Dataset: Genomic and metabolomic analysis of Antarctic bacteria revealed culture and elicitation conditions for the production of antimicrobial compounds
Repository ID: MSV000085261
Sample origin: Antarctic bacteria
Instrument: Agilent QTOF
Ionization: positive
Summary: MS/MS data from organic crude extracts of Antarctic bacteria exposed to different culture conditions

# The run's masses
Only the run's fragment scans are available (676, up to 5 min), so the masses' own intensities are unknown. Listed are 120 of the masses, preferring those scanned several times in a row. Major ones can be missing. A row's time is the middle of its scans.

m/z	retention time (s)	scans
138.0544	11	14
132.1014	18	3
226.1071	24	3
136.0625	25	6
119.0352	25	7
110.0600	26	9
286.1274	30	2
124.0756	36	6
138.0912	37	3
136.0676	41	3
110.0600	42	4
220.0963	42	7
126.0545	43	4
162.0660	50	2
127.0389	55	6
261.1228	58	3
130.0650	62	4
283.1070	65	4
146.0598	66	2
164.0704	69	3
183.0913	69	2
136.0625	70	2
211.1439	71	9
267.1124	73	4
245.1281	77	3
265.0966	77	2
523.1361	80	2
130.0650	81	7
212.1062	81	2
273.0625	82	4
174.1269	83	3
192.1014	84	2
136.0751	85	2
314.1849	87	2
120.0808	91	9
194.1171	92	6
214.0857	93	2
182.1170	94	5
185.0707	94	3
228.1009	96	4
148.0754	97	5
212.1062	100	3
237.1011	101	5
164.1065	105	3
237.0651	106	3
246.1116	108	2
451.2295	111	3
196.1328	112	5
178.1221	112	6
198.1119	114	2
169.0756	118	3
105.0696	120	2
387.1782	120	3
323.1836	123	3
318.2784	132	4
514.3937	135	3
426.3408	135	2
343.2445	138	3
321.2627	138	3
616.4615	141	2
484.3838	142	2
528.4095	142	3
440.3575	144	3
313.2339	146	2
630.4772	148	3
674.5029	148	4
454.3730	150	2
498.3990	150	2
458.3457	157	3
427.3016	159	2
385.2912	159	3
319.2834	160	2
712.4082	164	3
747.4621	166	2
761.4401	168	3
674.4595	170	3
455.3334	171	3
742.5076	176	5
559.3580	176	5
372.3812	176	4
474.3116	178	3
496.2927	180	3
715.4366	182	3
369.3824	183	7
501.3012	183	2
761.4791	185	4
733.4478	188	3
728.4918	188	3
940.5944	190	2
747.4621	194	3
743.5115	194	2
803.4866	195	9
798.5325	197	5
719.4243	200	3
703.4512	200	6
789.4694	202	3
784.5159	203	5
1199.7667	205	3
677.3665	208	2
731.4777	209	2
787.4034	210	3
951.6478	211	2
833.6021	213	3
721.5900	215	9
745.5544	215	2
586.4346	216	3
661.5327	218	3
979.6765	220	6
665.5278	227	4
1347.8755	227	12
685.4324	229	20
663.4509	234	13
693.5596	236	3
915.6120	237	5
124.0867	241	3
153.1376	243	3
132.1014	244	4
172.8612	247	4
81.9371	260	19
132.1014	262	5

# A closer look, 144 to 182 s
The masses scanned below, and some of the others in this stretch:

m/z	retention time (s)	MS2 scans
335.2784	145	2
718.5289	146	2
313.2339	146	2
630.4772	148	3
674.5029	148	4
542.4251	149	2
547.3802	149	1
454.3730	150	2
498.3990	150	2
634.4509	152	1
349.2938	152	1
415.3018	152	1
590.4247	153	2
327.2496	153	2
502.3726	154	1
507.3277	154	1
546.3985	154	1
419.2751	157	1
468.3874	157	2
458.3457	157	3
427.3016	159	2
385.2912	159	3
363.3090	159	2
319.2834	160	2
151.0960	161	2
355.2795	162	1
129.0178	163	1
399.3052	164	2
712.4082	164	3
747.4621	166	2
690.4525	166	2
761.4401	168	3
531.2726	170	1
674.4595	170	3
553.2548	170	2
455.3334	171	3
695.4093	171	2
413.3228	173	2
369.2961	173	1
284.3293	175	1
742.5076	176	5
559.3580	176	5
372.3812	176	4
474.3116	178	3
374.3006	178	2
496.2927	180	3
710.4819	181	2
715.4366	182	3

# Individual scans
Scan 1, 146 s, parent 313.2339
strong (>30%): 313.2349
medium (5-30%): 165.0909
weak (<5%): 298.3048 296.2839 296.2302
Ion formula C16H34NaO4+; adduct and structure open. This ion alone may not settle the call.

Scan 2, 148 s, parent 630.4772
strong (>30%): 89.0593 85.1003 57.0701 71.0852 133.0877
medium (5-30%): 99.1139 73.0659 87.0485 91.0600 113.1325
Ion formula C31H68NO11+; adduct and structure open. Estimated probability 1.00. Class: Organooxygen compounds.
Assigned peaks: 57.0701 C4H9+; 71.0852 C5H11+; 73.0659 C4H9O+; 85.1003 C6H13+; 89.0593 C4H9O2+; 113.1325 C8H17+

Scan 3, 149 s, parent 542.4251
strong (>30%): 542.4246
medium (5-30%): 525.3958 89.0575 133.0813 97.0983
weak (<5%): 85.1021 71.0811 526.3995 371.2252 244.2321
Ion formula C27H60NO9+; adduct and structure open. A better scan would help confirm this.

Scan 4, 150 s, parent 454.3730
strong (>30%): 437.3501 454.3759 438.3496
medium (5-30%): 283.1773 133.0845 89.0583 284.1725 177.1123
Ion C23H52NO7+, likely [M+NH4]+ of C23H48O7; structure open. Estimated probability 0.98. Class: Organooxygen compounds.
Ranked candidates for C23H48O7 [M+NH4]+: 50% CCCCCCCCCCCOCCOCCOCCOCCOCCOCCO; 50% none of these
Assigned peaks: 89.0583 C4H9O2+; 133.0845 C6H13O3+; 177.1123 C8H17O4+; 437.3501 C23H49O7+ (loss of NH3); 454.3759 C23H52NO7+ precursor

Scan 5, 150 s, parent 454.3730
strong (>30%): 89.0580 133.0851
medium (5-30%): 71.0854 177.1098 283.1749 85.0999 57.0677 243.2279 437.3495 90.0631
[M+NH4]+ of C23H48O7; a weak lead is CCCCCCCCCCCOCCOCCOCCOCCOCCOCCO or something close to it. Estimated probability 0.65. Class: Organooxygen compounds.
Assigned peaks: 71.0854 C5H11+; 85.0999 C6H13+; 89.0580 C4H9O2+; 133.0851 C6H13O3+; 177.1098 C8H17O4+; 283.1749 C12H27O7+; 437.3495 C23H49O7+ (loss of NH3)

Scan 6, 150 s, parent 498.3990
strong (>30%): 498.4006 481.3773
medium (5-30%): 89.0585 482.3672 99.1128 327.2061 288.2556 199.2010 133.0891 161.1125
Ion formula C25H56NO8+; adduct and structure open. A better scan would help confirm this.

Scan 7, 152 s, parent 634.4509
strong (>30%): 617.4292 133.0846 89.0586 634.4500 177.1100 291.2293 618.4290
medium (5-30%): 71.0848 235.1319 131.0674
Nonoxynol-9, CCCCCCCCCc1ccc(OCCOCCOCCOCCOCCOCCOCCOCCOCCO)cc1 or a close isomer (C33H60O10, [M+NH4]+). Estimated probability 0.95.
Ranked candidates for C33H60O10 [M+NH4]+: 28% Nonoxynol-9, CCCCCCCCCc1ccc(OCCOCCOCCOCCOCCOCCOCCOCCOCCO)cc1; 7% CCCCCCC(C)(C)c1ccc(OCCOCCOCCOCCOCCOCCOCCOCCOCCO)cc1; 3% CCC(C)CC(C)(CC)c1ccc(OCCOCCOCCOCCOCCOCCOCCOCCOCCO)cc1; 62% none of these
Assigned peaks: 71.0848 C5H11+; 89.0586 C4H9O2+; 133.0846 C6H13O3+; 177.1100 C8H17O4+; 235.1319 C14H19O3+; 291.2293 C19H31O2+; 617.4292 C33H61O10+ (loss of NH3); 634.4500 C33H64NO10+ precursor

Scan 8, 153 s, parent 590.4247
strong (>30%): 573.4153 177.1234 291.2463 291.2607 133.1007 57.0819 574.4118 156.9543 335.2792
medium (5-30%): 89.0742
Ion formula C31H60NO9+; adduct and structure open. A better scan would help confirm this.

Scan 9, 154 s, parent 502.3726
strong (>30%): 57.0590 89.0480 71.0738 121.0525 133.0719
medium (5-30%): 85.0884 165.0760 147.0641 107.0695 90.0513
Best ion formula, uncertain: C27H52NO7+. A better scan would help confirm this. Estimated probability 0.83.
Assigned peaks: 107.0695 C4H11O3+; 147.0641 C6H11O4+; 165.0760 C6H13O5+

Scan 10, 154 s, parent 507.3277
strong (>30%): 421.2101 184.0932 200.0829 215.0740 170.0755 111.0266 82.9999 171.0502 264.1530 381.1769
Best ion formula, uncertain: C27H48NaO7+. This ion alone may not settle the call.

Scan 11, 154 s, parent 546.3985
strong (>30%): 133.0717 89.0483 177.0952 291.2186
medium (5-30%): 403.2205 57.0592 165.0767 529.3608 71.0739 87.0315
Ion formula C29H56NO8+; adduct and structure open. A better scan would help confirm this. Estimated probability 0.97.
Assigned peaks: 165.0767 C6H13O5+

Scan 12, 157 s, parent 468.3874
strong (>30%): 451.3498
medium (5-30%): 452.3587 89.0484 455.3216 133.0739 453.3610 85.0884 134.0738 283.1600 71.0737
Ion formula C24H54NO7+; adduct and structure open. A better scan would help confirm this.

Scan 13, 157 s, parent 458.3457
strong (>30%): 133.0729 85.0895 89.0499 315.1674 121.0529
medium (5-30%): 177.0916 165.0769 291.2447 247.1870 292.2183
Best ion formula, uncertain: C25H48NO6+. This ion alone may not settle the call. Estimated probability 0.69.
Assigned peaks: 165.0769 C6H13O5+; 177.0916 C11H13O2+

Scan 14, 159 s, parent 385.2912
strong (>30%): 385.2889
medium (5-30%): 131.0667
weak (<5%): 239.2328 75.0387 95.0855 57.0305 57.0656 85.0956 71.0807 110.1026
Best ion formula, uncertain: C20H42NaO5+. This ion alone may not settle the call.

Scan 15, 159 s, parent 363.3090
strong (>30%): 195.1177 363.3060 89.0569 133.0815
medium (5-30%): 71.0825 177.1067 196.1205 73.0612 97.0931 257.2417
Ion formula C20H43O5+; adduct and structure open. A better scan would help confirm this.

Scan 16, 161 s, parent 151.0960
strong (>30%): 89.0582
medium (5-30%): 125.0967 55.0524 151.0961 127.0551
Ion C6H15O4+, likely [M+H]+ of C6H14O4; structure open. Estimated probability 0.91. Class: Organooxygen compounds.
Ranked candidates for C6H14O4 [M+H]+: 48% Triethylene glycol, OCCOCCOCCO; 52% none of these
Assigned peaks: 89.0582 C4H9O2+ (loss of C2H6O2); 151.0961 C6H15O4+ precursor

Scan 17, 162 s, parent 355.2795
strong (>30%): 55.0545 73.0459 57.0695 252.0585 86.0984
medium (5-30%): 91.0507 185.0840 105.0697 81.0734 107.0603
Likely siloxane background ion. A better scan would help confirm this. Estimated probability 0.91.

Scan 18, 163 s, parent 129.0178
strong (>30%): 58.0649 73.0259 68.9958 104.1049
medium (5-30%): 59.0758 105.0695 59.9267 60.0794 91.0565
Ion formula C5H5O4+; adduct and structure open. A better scan would help confirm this. Some main peaks are unassigned, so the spectrum may be mixed.

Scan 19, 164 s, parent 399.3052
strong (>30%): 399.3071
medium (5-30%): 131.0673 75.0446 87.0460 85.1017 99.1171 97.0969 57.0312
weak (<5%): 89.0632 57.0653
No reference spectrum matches. No confident formula. By mass alone: 99.1171 C7H15+, 85.1017 C6H13+, 75.0446 C3H7O2+.

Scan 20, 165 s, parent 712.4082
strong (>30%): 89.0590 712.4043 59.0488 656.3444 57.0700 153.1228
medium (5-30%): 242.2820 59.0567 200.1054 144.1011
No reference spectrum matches. Tentative formulas, best first: C33H62NO15+, score 0.21. Mass differences fit C4H8 to 656.3444. By mass alone: 89.0590 C4H9O2+, 59.0488 C3H7O+, 57.0700 C4H9+. Possible markers: 89.0590 (polyethylene glycol unit).

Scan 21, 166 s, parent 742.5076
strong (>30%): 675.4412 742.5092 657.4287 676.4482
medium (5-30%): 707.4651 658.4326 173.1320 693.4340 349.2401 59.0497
[M+NH4]+ of C40H68O11; best candidate, uncertain: Nigericin, COC1CC(CC2CCC(C)C(C(C)C(=O)O)O2)OC2(OC(C)(C3CCC(C)(C4OC(C5OC(O)(CO)C(C)CC5C)CC4C)O3)CC2C)C1C. Estimated probability 0.61.
Ranked candidates for C40H68O11 [M+NH4]+: 61% Nigericin, COC1CC(CC2CCC(C)C(C(C)C(=O)O)O2)OC2(OC(C)(C3CCC(C)(C4OC(C5OC(O)(CO)C(C)CC5C)CC4C)O3)CC2C)C1C; 7% Abierixin, COC1CC(CC(O)CCC(C)C=C(C)C(=O)O)OC2(OC(C)(C3CCC(C)(C4OC(C5OC(O)(CO)C(C)CC5C)CC4C)O3)CC2C)C1C; 32% none of these
Assigned peaks: 59.0497 C3H7O+; 173.1320 C13H17+; 657.4287 C39H61O8+; 675.4412 C39H63O9+; 707.4651 C40H67O10+ (loss of H2O + NH3); 742.5092 C40H72NO11+ precursor

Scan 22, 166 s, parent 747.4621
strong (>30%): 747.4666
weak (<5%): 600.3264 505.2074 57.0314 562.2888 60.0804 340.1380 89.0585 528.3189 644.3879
Ion formula C40H68NaO11+; adduct and structure open. A better scan would help confirm this.

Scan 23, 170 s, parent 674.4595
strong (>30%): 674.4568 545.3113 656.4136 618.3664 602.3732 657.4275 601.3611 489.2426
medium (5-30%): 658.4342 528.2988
Ion formula C39H64NO8+; adduct and structure open. A better scan would help confirm this.

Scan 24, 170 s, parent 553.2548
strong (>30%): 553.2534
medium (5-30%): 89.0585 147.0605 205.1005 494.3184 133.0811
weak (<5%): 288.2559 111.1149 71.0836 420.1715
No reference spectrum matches. No confident formula. By mass alone: 111.1149 C8H15+, 89.0585 C4H9O2+. Possible markers: 89.0585 (polyethylene glycol unit).

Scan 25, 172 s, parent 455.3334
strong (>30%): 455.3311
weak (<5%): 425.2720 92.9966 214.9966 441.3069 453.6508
Best ion formula, uncertain: C24H48NaO6+. A better scan would help confirm this.

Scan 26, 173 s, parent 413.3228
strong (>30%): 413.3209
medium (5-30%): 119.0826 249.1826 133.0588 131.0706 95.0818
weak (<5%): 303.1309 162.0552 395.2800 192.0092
Ion formula C24H45O5+; adduct and structure open. A better scan would help confirm this.

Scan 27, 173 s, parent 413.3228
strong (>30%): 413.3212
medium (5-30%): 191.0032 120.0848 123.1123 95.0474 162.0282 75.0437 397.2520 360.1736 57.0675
Ion formula C24H45O5+; adduct and structure open. A better scan would help confirm this.

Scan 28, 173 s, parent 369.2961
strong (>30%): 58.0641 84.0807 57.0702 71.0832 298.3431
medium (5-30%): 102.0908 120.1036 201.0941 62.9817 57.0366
Likely siloxane background ion. A better scan would help confirm this. Estimated probability 0.89.

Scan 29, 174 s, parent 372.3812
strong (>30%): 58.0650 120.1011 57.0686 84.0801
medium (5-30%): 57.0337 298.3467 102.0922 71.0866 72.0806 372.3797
Ion formula C23H50NO2+; adduct and structure open. Estimated probability 0.97.
Ranked candidates for C23H50NO2 [M]+: 20% 2,3-dihydroxypropyl-dimethyl-octadecylazanium, CCCCCCCCCCCCCCCCCC[N+](C)(C)CC(O)CO; 80% none of these
Assigned peaks: 57.0337 C3H5O+; 57.0686 C4H9+; 58.0650 C3H8N+; 71.0866 C5H11+; 72.0806 C4H10N+; 84.0801 C5H10N+; 102.0922 C5H12NO+; 120.1011 C5H14NO2+; 298.3467 C20H44N+ (loss of C3H6O2); 372.3797 C23H50NO2+ precursor

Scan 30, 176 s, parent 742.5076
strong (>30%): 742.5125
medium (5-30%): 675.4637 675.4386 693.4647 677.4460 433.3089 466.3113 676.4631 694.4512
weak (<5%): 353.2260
Best ion formula, uncertain: C40H72NO11+. A better scan would help confirm this. Estimated probability 0.83.
Assigned peaks: 353.2260 C27H29+; 675.4386 C39H63O9+; 675.4637 C36H67O11+ (loss of C4H5N); 676.4631 C35H66NO11+ (loss of C5H6); 694.4512 C38H64NO10+; 742.5125 C40H72NO11+ precursor

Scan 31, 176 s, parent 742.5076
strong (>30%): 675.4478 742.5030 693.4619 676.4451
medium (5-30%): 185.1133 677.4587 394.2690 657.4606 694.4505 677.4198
Best ion formula, uncertain: C40H72NO11+. Estimated probability 0.55.
Assigned peaks: 657.4606 C36H65O10+ (loss of C4H7NO); 675.4478 C39H63O9+; 676.4451 C38H62NO9+; 677.4587 C39H65O9+; 693.4619 C39H65O10+; 694.4505 C38H64NO10+; 742.5030 C40H72NO11+ precursor

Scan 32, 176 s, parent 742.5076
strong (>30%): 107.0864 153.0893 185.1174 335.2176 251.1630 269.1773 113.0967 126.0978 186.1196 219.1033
Best ion formula, uncertain: C40H72NO11+. Estimated probability 0.69.
Assigned peaks: 107.0864 C8H11+; 113.0967 C7H13O+; 153.0893 C9H13O2+; 185.1174 C10H17O3+; 251.1630 C15H23O3+; 335.2176 C20H31O4+

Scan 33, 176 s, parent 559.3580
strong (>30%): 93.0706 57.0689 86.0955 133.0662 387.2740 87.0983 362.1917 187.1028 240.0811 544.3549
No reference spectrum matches. No confident formula. By mass alone: 93.0706 C7H9+, 86.0955 C5H12N+, 57.0689 C4H9+. Possible markers: 86.0955 (leucine or isoleucine immonium).

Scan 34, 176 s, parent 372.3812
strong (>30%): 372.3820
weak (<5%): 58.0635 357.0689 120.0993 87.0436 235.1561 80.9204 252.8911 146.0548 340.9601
Ion formula C23H50NO2+; adduct and structure open. A better scan would help confirm this.

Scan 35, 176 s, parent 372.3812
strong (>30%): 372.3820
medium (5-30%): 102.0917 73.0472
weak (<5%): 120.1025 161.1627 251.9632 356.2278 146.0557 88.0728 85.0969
Ion formula C23H50NO2+; adduct and structure open. A better scan would help confirm this.

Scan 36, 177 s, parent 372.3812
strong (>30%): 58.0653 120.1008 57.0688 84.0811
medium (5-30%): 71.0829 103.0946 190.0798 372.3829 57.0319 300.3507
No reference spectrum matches. Tentative formulas, best first: C23H50NO2+, score 0.44. By mass alone: 120.1008 C5H14NO2+, 84.0811 C5H10N+, 58.0653 C3H8N+, 57.0688 C4H9+, 57.0319 C3H5O+. Possible markers: 84.0811 (lysine or pipecolate immonium).

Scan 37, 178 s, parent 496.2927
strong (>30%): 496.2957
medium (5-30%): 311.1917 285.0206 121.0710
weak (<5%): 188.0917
Best ion formula, uncertain: C28H44NNaO3P+. This ion alone may not settle the call.

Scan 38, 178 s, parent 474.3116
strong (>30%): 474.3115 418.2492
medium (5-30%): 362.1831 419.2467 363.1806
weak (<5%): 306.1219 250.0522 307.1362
Ion C28H45NO3P+, likely [M+H]+ of C28H44NO3P; structure open. A better scan would help confirm this. Estimated probability 0.70.
Ranked candidates for C28H44NO3P [M+H]+: 13% CC(C)(C)c1ccc(OP(N)(=O)Oc2ccc(C(C)(C)C)cc2C(C)(C)C)c(C(C)(C)C)c1 (in silico); 87% none of these
Assigned peaks: 306.1219 C16H21NO3P+; 362.1831 C20H29NO3P+; 418.2492 C24H37NO3P+ (loss of C4H8); 474.3115 C28H45NO3P+ precursor

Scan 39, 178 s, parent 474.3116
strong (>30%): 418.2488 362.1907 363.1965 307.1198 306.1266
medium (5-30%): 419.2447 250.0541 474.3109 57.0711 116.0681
Best ion formula, uncertain: C28H45NO3P+. Estimated probability 0.53.
Ranked candidates for C28H44NO3P [M+H]+: 13% CC(C)(C)c1ccc(OP(N)(=O)Oc2ccc(C(C)(C)C)cc2C(C)(C)C)c(C(C)(C)C)c1 (in silico); 87% none of these
Assigned peaks: 57.0711 C4H9+; 306.1266 C16H21NO3P+; 418.2488 C24H37NO3P+ (loss of C4H8); 474.3109 C28H45NO3P+ precursor

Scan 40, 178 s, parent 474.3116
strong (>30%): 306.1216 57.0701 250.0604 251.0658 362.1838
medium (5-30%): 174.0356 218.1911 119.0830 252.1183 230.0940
Ion C28H45NO3P+, likely [M+H]+ of C28H44NO3P; structure open. Estimated probability 0.72. Class: Benzene and substituted derivatives.
Ranked candidates for C28H44NO3P [M+H]+: 18% CC(C)(C)c1ccc(OP(N)(=O)Oc2ccc(C(C)(C)C)cc2C(C)(C)C)c(C(C)(C)C)c1 (in silico); 82% none of these
Assigned peaks: 57.0701 C4H9+; 218.1911 C15H24N+; 250.0604 C12H13NO3P+; 306.1216 C16H21NO3P+; 362.1838 C20H29NO3P+

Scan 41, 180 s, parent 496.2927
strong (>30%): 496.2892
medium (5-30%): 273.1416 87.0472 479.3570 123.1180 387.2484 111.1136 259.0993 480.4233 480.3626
Comes out with scan 38, and the two masses fit one molecule, C28H44NO3P, as [M+H]+ there and [M+Na]+ here. The ion is then C28H44NNaO3P+.

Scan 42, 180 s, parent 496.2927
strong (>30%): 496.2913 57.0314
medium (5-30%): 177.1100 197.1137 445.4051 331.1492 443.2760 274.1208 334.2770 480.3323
Comes out with scan 38, and together they fit one molecule, C28H44NO3P, as [M+H]+ there and [M+Na]+ here. The ion is then C28H44NNaO3P+.

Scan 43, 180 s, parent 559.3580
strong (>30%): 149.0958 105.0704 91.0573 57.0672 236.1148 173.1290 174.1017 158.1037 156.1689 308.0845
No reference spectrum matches. No confident formula. By mass alone: 105.0704 C8H9+.

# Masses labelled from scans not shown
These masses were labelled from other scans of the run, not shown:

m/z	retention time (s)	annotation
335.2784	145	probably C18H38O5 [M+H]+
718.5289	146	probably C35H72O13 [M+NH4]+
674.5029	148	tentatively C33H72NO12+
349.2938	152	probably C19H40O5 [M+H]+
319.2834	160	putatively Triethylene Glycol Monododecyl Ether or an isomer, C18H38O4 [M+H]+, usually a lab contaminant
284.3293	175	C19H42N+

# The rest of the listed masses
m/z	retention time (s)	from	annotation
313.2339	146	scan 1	probably C16H34NaO4+
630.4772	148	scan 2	C31H68NO11+
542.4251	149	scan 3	probably C27H60NO9+
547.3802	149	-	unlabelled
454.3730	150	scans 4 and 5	tentatively CCCCCCCCCCCOCCOCCOCCOCCOCCOCCO or an isomer, C23H48O7 [M+NH4]+, usually a lab contaminant
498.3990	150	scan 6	probably C25H56NO8+
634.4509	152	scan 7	Nonoxynol-9 or an isomer, C33H60O10 [M+NH4]+, usually a lab contaminant
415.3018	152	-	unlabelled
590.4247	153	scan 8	probably C31H60NO9+, in a PEG-type series, so probably a contaminant
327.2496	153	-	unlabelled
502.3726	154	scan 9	tentatively C27H52NO7+, in a PEG-type series, so probably a contaminant
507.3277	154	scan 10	tentatively C27H48NaO7+
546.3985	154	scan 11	probably C29H56NO8+, in a PEG-type series, so probably a contaminant
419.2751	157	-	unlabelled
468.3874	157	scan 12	probably C24H54NO7+
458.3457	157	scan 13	tentatively C25H48NO6+, in a PEG-type series, so probably a contaminant
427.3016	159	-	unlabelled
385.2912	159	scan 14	tentatively C20H42NaO5+
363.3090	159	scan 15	probably C20H43O5+
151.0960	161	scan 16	probably C6H14O4 [M+H]+
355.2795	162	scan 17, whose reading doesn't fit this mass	unlabelled
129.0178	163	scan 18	probably C5H5O4+ (the spectrum may be mixed)
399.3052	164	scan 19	unlabelled
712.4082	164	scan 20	unlabelled
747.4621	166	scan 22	probably C40H68NaO11+
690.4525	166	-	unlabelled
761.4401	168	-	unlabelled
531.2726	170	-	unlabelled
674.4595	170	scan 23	probably C39H64NO8+
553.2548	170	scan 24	unlabelled
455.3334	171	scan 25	tentatively C24H48NaO6+
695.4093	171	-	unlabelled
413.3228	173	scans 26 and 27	probably C24H45O5+
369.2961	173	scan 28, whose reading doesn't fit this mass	unlabelled
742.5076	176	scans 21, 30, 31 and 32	tentatively Nigericin, C40H68O11 [M+NH4]+
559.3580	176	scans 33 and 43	unlabelled
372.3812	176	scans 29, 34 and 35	C23H50NO2+
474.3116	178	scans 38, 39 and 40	probably C28H44NO3P [M+H]+
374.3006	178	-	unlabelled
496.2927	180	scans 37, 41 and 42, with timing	probably [M+Na]+ of the molecule that gives 474.3116 (C28H44NO3P)
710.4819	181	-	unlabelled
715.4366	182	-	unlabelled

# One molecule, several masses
- At 178 s, 2 masses probably come from one molecule, C28H44NO3P: 474.3116 [M+H]+ and 496.2927 [M+Na]+.